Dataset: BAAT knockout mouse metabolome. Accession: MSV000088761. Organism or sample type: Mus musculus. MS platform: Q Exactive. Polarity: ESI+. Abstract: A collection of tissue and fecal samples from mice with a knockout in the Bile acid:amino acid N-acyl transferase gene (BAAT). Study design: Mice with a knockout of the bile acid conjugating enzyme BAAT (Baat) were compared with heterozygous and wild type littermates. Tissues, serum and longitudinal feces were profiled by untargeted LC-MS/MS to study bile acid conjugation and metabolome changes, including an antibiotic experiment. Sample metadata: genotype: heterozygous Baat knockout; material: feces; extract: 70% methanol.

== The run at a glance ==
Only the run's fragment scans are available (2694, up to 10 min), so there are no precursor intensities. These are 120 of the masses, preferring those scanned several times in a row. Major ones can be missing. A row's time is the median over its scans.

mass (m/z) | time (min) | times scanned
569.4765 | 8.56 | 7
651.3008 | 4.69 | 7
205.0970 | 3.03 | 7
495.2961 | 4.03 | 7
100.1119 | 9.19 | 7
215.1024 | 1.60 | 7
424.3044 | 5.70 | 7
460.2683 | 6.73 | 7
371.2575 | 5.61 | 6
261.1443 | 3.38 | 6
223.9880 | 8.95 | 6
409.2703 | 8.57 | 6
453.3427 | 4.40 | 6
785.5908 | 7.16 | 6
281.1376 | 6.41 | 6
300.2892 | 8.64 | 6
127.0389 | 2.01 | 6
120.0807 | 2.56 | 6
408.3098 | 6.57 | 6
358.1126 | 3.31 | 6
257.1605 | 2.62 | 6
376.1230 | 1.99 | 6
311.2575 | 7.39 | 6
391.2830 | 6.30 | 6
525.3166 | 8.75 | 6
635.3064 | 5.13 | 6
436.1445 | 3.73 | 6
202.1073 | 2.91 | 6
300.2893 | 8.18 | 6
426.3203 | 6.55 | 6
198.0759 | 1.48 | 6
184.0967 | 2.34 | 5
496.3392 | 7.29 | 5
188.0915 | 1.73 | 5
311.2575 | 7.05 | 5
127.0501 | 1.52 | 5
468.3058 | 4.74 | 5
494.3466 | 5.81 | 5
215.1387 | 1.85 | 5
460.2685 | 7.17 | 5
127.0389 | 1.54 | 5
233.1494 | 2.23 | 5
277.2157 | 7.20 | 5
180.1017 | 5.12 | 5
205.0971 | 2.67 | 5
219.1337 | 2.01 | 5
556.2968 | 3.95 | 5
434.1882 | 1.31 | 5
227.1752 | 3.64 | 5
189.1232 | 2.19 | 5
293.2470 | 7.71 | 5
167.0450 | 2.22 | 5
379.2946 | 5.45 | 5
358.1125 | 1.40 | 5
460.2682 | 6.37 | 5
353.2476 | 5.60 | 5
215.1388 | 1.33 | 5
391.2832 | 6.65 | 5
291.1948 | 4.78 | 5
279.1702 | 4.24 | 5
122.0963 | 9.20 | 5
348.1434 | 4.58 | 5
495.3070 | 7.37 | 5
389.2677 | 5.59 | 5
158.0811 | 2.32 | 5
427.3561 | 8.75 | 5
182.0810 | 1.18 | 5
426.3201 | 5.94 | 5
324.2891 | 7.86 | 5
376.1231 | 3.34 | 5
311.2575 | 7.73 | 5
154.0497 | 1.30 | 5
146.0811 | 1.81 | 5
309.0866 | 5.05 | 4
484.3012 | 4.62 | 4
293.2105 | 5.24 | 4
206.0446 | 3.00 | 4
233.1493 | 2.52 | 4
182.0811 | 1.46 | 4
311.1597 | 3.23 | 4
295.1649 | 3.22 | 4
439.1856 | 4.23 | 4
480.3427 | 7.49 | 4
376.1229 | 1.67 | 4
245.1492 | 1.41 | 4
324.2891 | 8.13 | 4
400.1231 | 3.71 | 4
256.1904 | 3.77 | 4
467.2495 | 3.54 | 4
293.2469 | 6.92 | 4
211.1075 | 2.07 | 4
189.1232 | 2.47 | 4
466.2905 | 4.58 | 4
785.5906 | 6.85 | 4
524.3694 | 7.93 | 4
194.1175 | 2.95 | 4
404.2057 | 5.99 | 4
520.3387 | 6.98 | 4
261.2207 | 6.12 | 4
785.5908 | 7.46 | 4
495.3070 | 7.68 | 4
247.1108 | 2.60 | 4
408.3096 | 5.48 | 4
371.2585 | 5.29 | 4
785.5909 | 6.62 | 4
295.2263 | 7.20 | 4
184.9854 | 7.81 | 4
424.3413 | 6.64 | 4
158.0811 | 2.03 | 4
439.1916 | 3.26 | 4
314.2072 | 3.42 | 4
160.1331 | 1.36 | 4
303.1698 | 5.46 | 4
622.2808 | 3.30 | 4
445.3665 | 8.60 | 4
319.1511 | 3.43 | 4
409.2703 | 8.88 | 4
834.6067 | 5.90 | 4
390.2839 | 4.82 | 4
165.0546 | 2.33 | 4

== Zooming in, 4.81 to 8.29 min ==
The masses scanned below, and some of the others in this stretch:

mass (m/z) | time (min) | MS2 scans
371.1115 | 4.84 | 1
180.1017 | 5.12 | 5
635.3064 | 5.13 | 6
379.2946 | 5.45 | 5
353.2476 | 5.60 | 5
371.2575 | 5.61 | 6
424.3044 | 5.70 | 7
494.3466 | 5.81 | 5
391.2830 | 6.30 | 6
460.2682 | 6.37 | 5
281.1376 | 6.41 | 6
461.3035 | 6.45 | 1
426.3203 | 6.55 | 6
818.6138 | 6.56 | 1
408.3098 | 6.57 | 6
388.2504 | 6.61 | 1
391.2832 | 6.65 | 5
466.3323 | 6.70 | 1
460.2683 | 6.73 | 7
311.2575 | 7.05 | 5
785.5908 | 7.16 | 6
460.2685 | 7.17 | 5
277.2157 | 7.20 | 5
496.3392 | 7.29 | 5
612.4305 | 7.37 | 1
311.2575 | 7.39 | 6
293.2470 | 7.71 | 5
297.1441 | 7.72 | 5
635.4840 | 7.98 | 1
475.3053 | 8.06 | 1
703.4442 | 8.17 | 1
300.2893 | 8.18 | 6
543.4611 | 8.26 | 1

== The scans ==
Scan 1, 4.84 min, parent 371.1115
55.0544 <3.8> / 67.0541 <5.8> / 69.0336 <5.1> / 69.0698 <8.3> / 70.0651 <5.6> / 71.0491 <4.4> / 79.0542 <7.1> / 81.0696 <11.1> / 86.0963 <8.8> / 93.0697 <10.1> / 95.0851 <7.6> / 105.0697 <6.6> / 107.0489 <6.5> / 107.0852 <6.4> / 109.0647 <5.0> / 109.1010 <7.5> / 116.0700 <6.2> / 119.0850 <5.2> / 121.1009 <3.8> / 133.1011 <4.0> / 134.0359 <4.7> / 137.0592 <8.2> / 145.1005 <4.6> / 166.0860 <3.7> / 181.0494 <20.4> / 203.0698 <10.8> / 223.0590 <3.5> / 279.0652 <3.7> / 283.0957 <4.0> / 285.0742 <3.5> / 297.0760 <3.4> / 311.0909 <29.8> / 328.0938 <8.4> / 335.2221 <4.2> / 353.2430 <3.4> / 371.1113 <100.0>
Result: Mass differences fit C2H4O2 to 311.0909. By mass alone: 95.0851 C7H11+, 93.0697 C7H9+, 86.0963 C5H12N+, 81.0696 C6H9+, 69.0698 C5H9+. Tentative formulas, best first: C12H23N2O9S+ 0.10.

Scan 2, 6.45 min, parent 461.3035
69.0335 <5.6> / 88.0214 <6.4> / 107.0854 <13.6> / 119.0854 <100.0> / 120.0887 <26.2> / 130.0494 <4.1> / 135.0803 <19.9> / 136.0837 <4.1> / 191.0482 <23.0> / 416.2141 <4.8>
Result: By mass alone: 135.0803 C9H11O+, 119.0854 C9H11+, 107.0854 C8H11+, 69.0335 C4H5O+. Tentative formulas, best first: C23H45N2O5S+ 0.20.

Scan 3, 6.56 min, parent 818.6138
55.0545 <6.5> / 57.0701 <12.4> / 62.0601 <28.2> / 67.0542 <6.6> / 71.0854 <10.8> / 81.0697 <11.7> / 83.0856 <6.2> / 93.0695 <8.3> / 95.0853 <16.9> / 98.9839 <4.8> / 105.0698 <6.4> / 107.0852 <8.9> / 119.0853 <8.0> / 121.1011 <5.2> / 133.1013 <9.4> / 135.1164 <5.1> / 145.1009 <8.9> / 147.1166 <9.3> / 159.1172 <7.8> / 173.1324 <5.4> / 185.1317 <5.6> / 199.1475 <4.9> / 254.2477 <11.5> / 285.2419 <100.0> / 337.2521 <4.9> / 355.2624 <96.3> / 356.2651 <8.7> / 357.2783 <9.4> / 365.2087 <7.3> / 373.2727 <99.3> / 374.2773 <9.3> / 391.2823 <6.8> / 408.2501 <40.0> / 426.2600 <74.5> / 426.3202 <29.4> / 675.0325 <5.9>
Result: By mass alone: 95.0853 C7H11+, 81.0697 C6H9+, 71.0854 C5H11+, 62.0601 C2H8NO+, 57.0701 C4H9+.

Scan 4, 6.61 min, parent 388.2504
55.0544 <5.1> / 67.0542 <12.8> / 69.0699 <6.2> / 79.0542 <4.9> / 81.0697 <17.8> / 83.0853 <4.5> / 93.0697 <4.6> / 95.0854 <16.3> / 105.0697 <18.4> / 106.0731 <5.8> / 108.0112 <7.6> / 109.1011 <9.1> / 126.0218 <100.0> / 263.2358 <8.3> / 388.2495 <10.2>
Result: Fragment formulas: 126.0218 C2H8NO3S+, 109.1011 C8H13+, 105.0697 C8H9+, 95.0854 C7H11+, 81.0697 C6H9+, 67.0542 C5H7+. Likely the lipid FA 18:2 amide of taurine (C20H37NO4S, [M+H]+). (p = 0.82)

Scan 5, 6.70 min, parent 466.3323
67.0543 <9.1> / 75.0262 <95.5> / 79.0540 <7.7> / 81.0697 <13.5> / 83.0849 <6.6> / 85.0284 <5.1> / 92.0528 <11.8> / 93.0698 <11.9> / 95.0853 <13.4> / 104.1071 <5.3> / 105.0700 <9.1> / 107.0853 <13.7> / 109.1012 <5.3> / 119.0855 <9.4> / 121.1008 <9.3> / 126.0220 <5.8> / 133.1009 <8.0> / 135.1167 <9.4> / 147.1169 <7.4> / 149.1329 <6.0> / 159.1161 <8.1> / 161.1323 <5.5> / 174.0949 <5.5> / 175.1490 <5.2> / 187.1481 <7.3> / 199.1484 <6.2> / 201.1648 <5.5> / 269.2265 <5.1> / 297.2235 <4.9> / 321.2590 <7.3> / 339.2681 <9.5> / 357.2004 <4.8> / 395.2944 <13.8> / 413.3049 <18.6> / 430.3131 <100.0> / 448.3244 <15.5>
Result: Fragments: 448.3244 C27H46NO2S+, 430.3131 C27H44NOS+, 75.0262 C3H7S+. C27H48NO3S+; most likely C27H47NO3S as [M+H]+. No structure assigned. (p = 0.84).
Candidates for C27H47NO3S [M+H]+, with the chance of each:
- CSCCNC(=O)CCC(C)C1CCC2C3CCC4CC(O)CCC4(C)C3CC(O)C12C: 16%
- CSCCNC(=O)CCC(C)C1CCC2C3C(O)CC4CC(O)CCC4(C)C3CCC12C: 11%
- CSCCNC(=O)CCC(C)C1CCC2C3CC(O)C4CC(O)CCC4(C)C3CCC12C (in silico): 3%
- not listed: 70%

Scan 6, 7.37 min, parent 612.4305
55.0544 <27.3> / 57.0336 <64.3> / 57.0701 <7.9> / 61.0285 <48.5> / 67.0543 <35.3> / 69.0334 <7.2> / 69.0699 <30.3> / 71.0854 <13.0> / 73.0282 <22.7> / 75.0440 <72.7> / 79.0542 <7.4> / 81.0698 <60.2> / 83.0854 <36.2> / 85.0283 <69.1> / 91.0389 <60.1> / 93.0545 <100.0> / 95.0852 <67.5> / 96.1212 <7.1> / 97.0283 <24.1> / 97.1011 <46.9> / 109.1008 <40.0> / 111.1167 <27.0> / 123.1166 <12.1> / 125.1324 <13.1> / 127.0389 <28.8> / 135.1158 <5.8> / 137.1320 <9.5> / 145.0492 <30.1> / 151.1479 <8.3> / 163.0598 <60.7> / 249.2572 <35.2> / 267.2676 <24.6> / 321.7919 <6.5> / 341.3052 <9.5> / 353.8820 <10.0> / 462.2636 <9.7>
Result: Fragments: 95.0852 C7H11+, 93.0545 C3H9O3+, 85.0283 C4H5O2+, 75.0440 C3H7O2+. C30H62NO11+; most likely C30H58O11 as [M+NH4]+. No structure assigned. (p = 0.82)

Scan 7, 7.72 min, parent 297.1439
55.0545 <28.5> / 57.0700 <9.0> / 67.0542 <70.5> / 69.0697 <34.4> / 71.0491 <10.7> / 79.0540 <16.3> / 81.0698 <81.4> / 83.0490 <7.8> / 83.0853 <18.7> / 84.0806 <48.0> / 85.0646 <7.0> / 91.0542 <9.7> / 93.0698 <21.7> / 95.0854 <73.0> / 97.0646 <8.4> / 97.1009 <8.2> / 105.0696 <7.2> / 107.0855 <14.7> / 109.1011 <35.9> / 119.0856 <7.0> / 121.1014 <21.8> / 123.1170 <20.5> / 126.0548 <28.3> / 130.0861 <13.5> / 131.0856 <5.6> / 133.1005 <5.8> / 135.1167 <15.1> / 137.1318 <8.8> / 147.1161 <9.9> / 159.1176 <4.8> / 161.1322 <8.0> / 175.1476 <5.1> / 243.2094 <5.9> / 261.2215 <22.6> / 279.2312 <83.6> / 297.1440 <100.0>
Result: C14H21N2O5+; most likely C14H20N2O5 as [M+H]+. No structure assigned. (p = 0.89). Likely class: Carboxylic acids and derivatives. A better scan would help confirm this.
Candidates for C14H20N2O5 [M+H]+, with the chance of each:
- CC(=O)NC(CCCCn1cc(O)c(=O)cc1C)C(=O)O (in silico): 9%
- CC(=O)NC(CCCCn1ccc(=O)c(O)c1C)C(=O)O (in silico): 6%
- not listed: 85%

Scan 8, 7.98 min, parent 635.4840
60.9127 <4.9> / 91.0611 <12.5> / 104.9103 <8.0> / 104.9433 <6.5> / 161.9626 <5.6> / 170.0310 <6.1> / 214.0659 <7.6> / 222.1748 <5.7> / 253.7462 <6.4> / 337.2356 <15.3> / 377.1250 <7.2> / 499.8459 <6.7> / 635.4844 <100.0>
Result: Tentative composition C36H68NaO7+. Another ion of the same compound would help confirm this.

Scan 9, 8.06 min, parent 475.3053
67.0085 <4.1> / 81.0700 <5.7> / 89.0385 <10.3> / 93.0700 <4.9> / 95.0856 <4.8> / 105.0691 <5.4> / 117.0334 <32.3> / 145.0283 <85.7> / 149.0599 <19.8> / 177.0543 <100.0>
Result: Fragment formulas: 177.0543 C10H9O3+, 145.0283 C9H5O2+, 117.0334 C8H5O+. Tentatively COc1cc(C=CC(=O)OCCCCCCCCC=CCCCCCCCC(=O)O)ccc1O or a related isomer (C28H42O6, [M+H]+). (p = 0.51).
Candidates for C28H42O6 [M+H]+, with the chance of each:
- COc1cc(C=CC(=O)OCCCCCCCCC=CCCCCCCCC(=O)O)ccc1O: 24%
- COC(=O)C=CCCCCCCCCCCCCCCOC(=O)C=Cc1ccc(O)c(OC)c1: 12%
- CCCCCCC(CC=CCCCCCCCC(=O)O)OC(=O)C=Cc1ccc(O)c(OC)c1: 7%
- not listed: 57%

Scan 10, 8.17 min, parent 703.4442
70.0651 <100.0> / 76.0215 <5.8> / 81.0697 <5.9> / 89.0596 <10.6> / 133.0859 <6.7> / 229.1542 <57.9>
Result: By mass alone: 133.0859 C6H13O3+, 89.0596 C4H9O2+, 81.0697 C6H9+, 70.0651 C4H8N+.

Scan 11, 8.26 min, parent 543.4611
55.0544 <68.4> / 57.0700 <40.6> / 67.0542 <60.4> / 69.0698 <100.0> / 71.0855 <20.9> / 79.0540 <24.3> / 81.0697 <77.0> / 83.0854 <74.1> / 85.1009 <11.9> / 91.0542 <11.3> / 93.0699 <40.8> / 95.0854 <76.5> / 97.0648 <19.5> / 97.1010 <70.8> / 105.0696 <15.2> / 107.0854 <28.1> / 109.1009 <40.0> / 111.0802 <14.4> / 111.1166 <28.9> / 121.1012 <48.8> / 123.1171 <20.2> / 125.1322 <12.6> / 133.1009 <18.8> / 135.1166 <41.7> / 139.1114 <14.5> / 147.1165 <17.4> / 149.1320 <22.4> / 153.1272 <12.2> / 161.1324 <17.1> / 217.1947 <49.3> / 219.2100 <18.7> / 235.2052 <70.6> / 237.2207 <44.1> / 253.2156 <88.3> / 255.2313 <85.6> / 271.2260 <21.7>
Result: Tentative formulas, best first: C32H63O6+ 0.90. Top candidate: [M+H]+ of C32H62O6. Under C32H63O6+: assigned ions: 255.2313 C16H31O2+, 253.2156 C16H29O2+, 81.0697 C6H9+, 69.0698 C5H9+.

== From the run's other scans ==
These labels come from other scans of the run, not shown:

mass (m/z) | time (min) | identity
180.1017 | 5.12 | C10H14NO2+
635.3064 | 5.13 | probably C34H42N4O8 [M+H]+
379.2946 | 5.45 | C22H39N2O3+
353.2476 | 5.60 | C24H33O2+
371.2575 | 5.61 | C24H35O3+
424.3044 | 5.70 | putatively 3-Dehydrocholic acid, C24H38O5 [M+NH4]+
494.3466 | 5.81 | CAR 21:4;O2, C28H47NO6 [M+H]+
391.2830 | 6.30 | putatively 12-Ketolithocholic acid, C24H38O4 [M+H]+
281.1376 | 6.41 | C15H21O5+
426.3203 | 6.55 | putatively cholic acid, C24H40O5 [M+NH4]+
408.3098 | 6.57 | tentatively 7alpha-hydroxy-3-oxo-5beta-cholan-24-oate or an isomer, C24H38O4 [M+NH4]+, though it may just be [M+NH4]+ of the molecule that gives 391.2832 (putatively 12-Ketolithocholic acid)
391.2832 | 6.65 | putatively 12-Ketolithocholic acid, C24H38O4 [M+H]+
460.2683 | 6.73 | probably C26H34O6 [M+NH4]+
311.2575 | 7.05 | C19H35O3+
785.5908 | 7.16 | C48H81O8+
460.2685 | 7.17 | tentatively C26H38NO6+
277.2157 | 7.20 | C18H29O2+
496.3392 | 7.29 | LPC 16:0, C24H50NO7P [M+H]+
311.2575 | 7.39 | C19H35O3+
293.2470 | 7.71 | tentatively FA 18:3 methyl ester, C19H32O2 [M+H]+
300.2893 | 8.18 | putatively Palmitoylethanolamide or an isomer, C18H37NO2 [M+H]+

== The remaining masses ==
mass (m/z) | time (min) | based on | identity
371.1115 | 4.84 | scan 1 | unknown
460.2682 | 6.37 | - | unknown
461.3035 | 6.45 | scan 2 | unknown
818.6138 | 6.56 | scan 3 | unknown
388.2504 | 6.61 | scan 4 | likely FA 18:2 amide of taurine, C20H37NO4S [M+H]+
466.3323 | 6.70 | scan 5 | probably C27H47NO3S [M+H]+
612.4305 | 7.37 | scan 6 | probably C30H58O11 [M+NH4]+
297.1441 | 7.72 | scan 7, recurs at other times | probably C14H20N2O5 [M+H]+ (perhaps background, or a peak's tail)
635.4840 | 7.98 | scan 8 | tentatively C36H68NaO7+
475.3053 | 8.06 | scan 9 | tentatively COc1cc(C=CC(=O)OCCCCCCCCC=CCCCCCCCC(=O)O)ccc1O or an isomer, C28H42O6 [M+H]+
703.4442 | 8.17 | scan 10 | unknown
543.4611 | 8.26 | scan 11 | unknown